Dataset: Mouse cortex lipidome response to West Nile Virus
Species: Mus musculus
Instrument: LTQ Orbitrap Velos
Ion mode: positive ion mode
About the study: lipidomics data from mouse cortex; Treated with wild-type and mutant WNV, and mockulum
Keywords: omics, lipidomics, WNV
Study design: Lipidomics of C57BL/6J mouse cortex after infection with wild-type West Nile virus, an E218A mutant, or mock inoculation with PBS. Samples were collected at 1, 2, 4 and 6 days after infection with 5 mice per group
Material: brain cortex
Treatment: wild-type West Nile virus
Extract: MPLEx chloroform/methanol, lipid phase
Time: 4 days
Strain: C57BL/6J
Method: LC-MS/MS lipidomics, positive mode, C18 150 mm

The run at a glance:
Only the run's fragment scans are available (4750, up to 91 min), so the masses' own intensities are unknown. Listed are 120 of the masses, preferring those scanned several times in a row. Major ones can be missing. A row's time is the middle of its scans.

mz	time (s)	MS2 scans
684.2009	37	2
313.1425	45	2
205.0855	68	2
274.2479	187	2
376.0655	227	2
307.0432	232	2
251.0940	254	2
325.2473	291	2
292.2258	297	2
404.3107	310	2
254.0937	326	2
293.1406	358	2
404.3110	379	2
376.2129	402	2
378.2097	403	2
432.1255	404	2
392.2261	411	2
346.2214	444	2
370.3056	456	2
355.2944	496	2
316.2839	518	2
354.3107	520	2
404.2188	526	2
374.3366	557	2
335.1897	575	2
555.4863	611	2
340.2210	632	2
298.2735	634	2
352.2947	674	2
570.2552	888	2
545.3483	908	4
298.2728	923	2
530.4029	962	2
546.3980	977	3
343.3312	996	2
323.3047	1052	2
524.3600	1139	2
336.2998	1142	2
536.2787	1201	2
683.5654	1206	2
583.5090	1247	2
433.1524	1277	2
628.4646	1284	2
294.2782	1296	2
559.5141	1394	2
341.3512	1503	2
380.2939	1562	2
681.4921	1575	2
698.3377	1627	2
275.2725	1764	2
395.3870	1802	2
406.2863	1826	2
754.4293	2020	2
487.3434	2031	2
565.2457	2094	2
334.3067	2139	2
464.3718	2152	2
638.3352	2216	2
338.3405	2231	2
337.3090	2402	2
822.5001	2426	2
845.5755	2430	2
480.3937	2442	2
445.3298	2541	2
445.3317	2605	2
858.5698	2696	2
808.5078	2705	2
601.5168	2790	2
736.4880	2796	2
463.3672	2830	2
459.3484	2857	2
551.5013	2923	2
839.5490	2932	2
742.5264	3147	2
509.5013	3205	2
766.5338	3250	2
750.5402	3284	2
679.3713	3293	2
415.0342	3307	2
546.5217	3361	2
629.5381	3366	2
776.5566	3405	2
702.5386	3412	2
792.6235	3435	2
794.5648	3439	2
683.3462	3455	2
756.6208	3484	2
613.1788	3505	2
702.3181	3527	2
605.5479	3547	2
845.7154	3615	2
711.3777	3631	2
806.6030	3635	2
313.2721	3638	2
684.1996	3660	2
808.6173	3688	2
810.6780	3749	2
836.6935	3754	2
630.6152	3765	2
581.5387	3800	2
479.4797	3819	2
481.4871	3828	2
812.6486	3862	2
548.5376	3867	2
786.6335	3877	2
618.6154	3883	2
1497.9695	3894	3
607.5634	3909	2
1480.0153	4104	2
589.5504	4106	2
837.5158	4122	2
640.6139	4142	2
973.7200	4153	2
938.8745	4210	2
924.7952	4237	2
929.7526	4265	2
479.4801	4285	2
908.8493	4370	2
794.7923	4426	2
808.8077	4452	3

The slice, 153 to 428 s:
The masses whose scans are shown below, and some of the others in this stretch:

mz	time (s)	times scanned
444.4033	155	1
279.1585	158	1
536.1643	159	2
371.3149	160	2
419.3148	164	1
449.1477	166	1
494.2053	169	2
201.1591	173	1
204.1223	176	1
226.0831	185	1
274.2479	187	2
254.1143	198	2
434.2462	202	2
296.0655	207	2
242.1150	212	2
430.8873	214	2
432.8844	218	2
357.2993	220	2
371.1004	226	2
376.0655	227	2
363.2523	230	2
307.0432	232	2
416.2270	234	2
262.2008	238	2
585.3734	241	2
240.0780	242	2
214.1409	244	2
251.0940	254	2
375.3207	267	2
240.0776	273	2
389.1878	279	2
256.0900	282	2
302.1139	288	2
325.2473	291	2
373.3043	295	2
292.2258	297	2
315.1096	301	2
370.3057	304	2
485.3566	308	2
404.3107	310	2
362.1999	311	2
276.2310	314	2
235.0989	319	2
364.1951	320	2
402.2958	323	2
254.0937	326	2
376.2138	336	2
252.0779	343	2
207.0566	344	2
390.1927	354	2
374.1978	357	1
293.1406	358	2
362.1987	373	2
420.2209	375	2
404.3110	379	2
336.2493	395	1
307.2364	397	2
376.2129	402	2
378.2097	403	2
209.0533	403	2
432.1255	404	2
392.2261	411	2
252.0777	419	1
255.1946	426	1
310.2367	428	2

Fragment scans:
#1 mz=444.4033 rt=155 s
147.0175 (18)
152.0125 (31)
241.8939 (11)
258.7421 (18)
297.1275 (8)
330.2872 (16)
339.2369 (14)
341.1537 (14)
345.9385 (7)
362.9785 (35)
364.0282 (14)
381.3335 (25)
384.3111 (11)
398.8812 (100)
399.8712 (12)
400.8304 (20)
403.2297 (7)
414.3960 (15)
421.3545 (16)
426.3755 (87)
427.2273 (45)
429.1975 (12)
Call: Tentative composition C26H54NO4+. This ion alone may not settle the call. Much of the strong signal is not assigned to this ion.

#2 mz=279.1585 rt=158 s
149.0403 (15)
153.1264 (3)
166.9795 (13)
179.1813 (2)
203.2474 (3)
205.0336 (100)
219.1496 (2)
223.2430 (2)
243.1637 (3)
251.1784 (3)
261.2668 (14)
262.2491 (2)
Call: Tentative composition C16H23O4+. This scan alone may not settle the call. Much of the strong signal is not assigned to this ion.

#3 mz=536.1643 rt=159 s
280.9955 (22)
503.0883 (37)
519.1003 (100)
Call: Likely siloxane background ion. This scan alone may not settle the call.

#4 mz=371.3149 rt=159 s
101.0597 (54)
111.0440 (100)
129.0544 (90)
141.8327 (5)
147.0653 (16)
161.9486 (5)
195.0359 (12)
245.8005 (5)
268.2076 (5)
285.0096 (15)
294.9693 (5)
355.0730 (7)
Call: Likely formula C22H42O4 ([M+H]+, ion C22H43O4+). Class: Fatty Acyls.

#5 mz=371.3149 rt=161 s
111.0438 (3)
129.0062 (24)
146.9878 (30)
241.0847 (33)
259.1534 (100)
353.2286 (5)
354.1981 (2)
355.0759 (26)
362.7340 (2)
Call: The ion is C22H43O4+. This scan alone may not settle the call. Much of the strong signal is not assigned to this ion.

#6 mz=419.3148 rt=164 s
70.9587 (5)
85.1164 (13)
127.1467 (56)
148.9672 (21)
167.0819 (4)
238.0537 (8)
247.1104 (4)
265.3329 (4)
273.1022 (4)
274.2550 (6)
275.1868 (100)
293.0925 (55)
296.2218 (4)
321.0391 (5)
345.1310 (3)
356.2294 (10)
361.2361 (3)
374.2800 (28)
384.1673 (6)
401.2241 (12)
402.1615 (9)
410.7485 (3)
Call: Tentative composition C26H43O4+. This scan alone may not settle the call. Much of the strong signal is not assigned to this ion.

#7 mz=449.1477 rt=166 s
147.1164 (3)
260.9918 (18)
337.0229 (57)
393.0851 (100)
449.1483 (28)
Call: Mass differences fit C4H8 to 393.0851. Tentative composition C19H31O8P2+. This scan alone may not settle the call.
Chance of each structure for C19H30O8P2 [M+H]+:
- CC(C)(C)c1ccc(OP2(=O)OCC3(COP(=O)(O)OC3)CO2)c(C(C)(C)C)c1 32%
- not listed 68%

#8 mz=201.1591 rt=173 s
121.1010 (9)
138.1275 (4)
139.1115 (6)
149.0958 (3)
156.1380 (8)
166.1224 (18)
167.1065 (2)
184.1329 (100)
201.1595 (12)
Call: Mass differences fit NH3 to 184.1329, H2O + NH3 to 166.1224. [M+H]+ of C10H20N2O2; a weak lead is decanediamide, NC(=O)CCCCCCCCC(N)=O or something close to it. Class: Fatty Acyls.
Chance of each structure for C10H20N2O2 [M+H]+:
- decanediamide, NC(=O)CCCCCCCCC(N)=O 38%
- 2-methylnonanediamide, CC(CCCCCCC(N)=O)C(N)=O 3%
- not listed 59%

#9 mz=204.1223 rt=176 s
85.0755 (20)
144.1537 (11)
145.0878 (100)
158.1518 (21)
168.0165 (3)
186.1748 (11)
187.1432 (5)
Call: Tentative composition C9H18NO4+. Much of the strong signal is not assigned to this ion.

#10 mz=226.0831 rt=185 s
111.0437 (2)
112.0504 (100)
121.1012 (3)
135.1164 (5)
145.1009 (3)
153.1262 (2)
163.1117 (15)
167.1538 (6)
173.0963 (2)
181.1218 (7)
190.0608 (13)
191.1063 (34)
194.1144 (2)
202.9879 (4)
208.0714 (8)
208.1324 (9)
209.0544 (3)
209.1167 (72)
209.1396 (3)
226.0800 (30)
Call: By mass alone: 112.0504 C4H6N3O+. No confident formula. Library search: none.

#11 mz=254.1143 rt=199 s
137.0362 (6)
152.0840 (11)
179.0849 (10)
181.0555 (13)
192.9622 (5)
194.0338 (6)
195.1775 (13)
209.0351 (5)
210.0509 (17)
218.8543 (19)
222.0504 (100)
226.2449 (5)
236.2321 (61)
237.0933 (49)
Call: Tentative composition C12H12N7+. Much of the strong signal is not assigned to this ion.

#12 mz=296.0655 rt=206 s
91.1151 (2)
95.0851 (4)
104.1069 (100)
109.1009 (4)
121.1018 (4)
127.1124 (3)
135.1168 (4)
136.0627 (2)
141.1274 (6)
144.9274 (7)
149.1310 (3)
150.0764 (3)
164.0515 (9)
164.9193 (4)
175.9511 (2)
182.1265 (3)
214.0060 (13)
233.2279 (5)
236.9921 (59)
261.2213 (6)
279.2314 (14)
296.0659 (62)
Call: Mass differences fit C3H9N to 236.9921. Likely Glycero-3-phosphocholine, C[N+](C)(C)CCOP(=O)([O-])OCC(O)CO (C8H20NO6P, [M+K]+). Class: Glycerophospholipids.
Chance of each structure for C8H20NO6P [M+K]+:
- Glycero-3-phosphocholine, C[N+](C)(C)CCOP(=O)([O-])OCC(O)CO 87%
- not listed 13%

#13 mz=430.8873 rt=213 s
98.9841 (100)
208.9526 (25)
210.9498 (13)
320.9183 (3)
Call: Likely inorganic or metal-containing ion.

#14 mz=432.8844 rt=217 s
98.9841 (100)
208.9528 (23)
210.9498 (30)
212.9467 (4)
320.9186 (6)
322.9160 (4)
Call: Likely inorganic or metal-containing ion.

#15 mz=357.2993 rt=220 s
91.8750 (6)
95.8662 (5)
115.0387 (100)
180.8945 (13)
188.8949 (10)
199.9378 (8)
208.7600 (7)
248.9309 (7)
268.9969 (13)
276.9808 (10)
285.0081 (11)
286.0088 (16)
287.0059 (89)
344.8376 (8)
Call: Tentative composition C21H41O4+. This scan alone may not settle the call.

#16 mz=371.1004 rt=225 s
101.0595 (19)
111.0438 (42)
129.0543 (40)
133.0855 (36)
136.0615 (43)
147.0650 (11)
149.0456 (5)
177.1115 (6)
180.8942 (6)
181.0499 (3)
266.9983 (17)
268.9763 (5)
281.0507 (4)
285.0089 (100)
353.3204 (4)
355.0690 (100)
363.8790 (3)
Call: Likely siloxane background ion.

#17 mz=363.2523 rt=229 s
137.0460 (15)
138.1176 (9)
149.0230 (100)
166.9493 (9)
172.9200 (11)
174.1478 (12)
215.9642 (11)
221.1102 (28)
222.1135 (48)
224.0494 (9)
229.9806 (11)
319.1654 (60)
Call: Tentative composition C22H35O4+. This scan alone may not settle the call.

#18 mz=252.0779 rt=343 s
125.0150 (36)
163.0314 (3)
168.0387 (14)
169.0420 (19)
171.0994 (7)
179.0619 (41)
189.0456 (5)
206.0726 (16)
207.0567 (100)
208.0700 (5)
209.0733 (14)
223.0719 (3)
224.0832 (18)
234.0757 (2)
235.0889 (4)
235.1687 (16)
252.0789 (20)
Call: Likely formula C13H14ClNO2 ([M+H]+, ion C13H15ClNO2+). Class: Benzene and substituted derivatives.
Chance of each structure for C13H14ClNO2 [M+H]+:
- N-[(1S)-1-(2-chlorophenyl)-2-oxocyclohexyl]formamide, O=CNC1(c2ccccc2Cl)CCCCC1=O (in silico) 20%
- not listed 80%

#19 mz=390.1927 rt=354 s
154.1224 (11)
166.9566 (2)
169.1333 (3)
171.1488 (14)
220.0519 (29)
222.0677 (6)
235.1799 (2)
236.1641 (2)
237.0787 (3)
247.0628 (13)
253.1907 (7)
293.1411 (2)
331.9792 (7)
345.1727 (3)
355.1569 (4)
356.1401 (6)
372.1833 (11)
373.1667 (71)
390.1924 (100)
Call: Likely formula C21H28ClN3O2 ([M+H]+, ion C21H29ClN3O2+).

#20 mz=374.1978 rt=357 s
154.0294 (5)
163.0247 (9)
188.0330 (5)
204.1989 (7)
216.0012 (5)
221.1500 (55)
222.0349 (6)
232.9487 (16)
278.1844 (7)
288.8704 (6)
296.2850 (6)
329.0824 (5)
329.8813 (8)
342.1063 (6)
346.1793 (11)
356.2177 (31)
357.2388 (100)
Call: Tentative composition C21H29ClN3O+. This ion alone may not settle the call.

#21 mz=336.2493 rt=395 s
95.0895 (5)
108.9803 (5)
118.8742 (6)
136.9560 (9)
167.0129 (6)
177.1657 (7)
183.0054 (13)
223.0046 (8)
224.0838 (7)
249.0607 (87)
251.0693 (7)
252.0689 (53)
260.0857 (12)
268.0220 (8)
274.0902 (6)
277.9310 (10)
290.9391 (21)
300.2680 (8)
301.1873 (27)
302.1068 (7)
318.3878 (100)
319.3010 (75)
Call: Tentative composition C18H35NNaO3+. This ion alone may not settle the call.

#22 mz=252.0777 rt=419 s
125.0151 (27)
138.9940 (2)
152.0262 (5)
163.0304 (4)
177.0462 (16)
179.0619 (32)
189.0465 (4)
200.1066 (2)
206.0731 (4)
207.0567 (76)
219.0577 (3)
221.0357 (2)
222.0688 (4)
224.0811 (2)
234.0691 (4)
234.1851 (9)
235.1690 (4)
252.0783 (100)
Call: The ion is C13H15ClNO2+.

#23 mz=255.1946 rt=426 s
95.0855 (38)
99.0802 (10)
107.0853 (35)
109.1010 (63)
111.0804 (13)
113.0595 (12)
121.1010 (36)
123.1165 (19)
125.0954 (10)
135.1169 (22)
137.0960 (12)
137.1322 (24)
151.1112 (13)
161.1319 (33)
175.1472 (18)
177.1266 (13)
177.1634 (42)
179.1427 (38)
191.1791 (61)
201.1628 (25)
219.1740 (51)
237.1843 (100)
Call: The ion is C15H27O3+.

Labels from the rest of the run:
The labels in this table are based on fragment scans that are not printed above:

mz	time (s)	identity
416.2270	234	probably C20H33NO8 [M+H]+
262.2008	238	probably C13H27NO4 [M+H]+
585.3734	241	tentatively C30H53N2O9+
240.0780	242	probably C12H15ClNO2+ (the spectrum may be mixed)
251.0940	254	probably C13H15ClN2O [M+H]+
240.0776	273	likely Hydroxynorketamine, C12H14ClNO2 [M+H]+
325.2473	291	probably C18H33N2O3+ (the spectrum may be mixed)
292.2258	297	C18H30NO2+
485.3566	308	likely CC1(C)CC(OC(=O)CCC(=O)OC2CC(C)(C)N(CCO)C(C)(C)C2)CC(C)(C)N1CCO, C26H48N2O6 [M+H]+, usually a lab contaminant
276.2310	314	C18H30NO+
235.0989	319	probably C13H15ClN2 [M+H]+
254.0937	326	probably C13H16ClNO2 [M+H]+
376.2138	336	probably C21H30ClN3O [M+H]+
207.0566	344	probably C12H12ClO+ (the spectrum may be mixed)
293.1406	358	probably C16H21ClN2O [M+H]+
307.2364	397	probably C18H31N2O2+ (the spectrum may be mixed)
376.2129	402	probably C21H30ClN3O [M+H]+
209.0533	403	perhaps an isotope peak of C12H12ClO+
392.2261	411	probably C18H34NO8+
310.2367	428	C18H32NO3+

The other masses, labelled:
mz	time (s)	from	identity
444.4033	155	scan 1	tentatively C26H54NO4+ (the spectrum may be mixed)
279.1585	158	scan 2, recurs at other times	tentatively C16H23O4+ (the spectrum may be mixed) (perhaps background, or a peak's tail)
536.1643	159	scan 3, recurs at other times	probably a siloxane background ion (perhaps background, or a peak's tail)
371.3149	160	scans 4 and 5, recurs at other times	probably C22H42O4 [M+H]+ (perhaps background, or a peak's tail)
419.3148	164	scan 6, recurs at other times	tentatively C26H43O4+ (the spectrum may be mixed) (perhaps background, or a peak's tail)
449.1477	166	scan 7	tentatively C19H31O8P2+
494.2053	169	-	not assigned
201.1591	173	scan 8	tentatively decanediamide or an isomer, C10H20N2O2 [M+H]+
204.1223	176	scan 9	tentatively C9H18NO4+ (the spectrum may be mixed)
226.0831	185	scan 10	not assigned
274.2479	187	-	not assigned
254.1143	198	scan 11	tentatively C12H12N7+ (the spectrum may be mixed)
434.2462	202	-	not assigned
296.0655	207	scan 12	likely Glycero-3-phosphocholine, C8H20NO6P [M+K]+
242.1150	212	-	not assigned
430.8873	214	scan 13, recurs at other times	probably an inorganic or metal-containing ion (perhaps background, or a peak's tail)
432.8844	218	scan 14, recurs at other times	probably an inorganic or metal-containing ion (perhaps background, or a peak's tail)
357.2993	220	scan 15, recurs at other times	tentatively C21H41O4+ (perhaps background, or a peak's tail)
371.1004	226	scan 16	probably a siloxane background ion
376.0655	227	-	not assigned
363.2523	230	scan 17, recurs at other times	tentatively C22H35O4+ (perhaps background, or a peak's tail)
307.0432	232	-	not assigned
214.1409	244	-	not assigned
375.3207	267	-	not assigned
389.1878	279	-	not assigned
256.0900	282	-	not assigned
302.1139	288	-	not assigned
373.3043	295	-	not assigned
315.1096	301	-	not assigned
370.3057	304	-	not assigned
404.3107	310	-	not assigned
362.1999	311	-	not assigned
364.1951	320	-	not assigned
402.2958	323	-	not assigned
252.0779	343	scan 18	probably C13H14ClNO2 [M+H]+
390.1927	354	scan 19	probably C21H28ClN3O2 [M+H]+
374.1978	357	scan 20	tentatively C21H29ClN3O+
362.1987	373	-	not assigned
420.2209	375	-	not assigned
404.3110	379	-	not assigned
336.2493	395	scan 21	tentatively C18H35NNaO3+
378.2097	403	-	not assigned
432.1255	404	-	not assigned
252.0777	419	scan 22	C13H15ClNO2+
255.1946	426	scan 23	C15H27O3+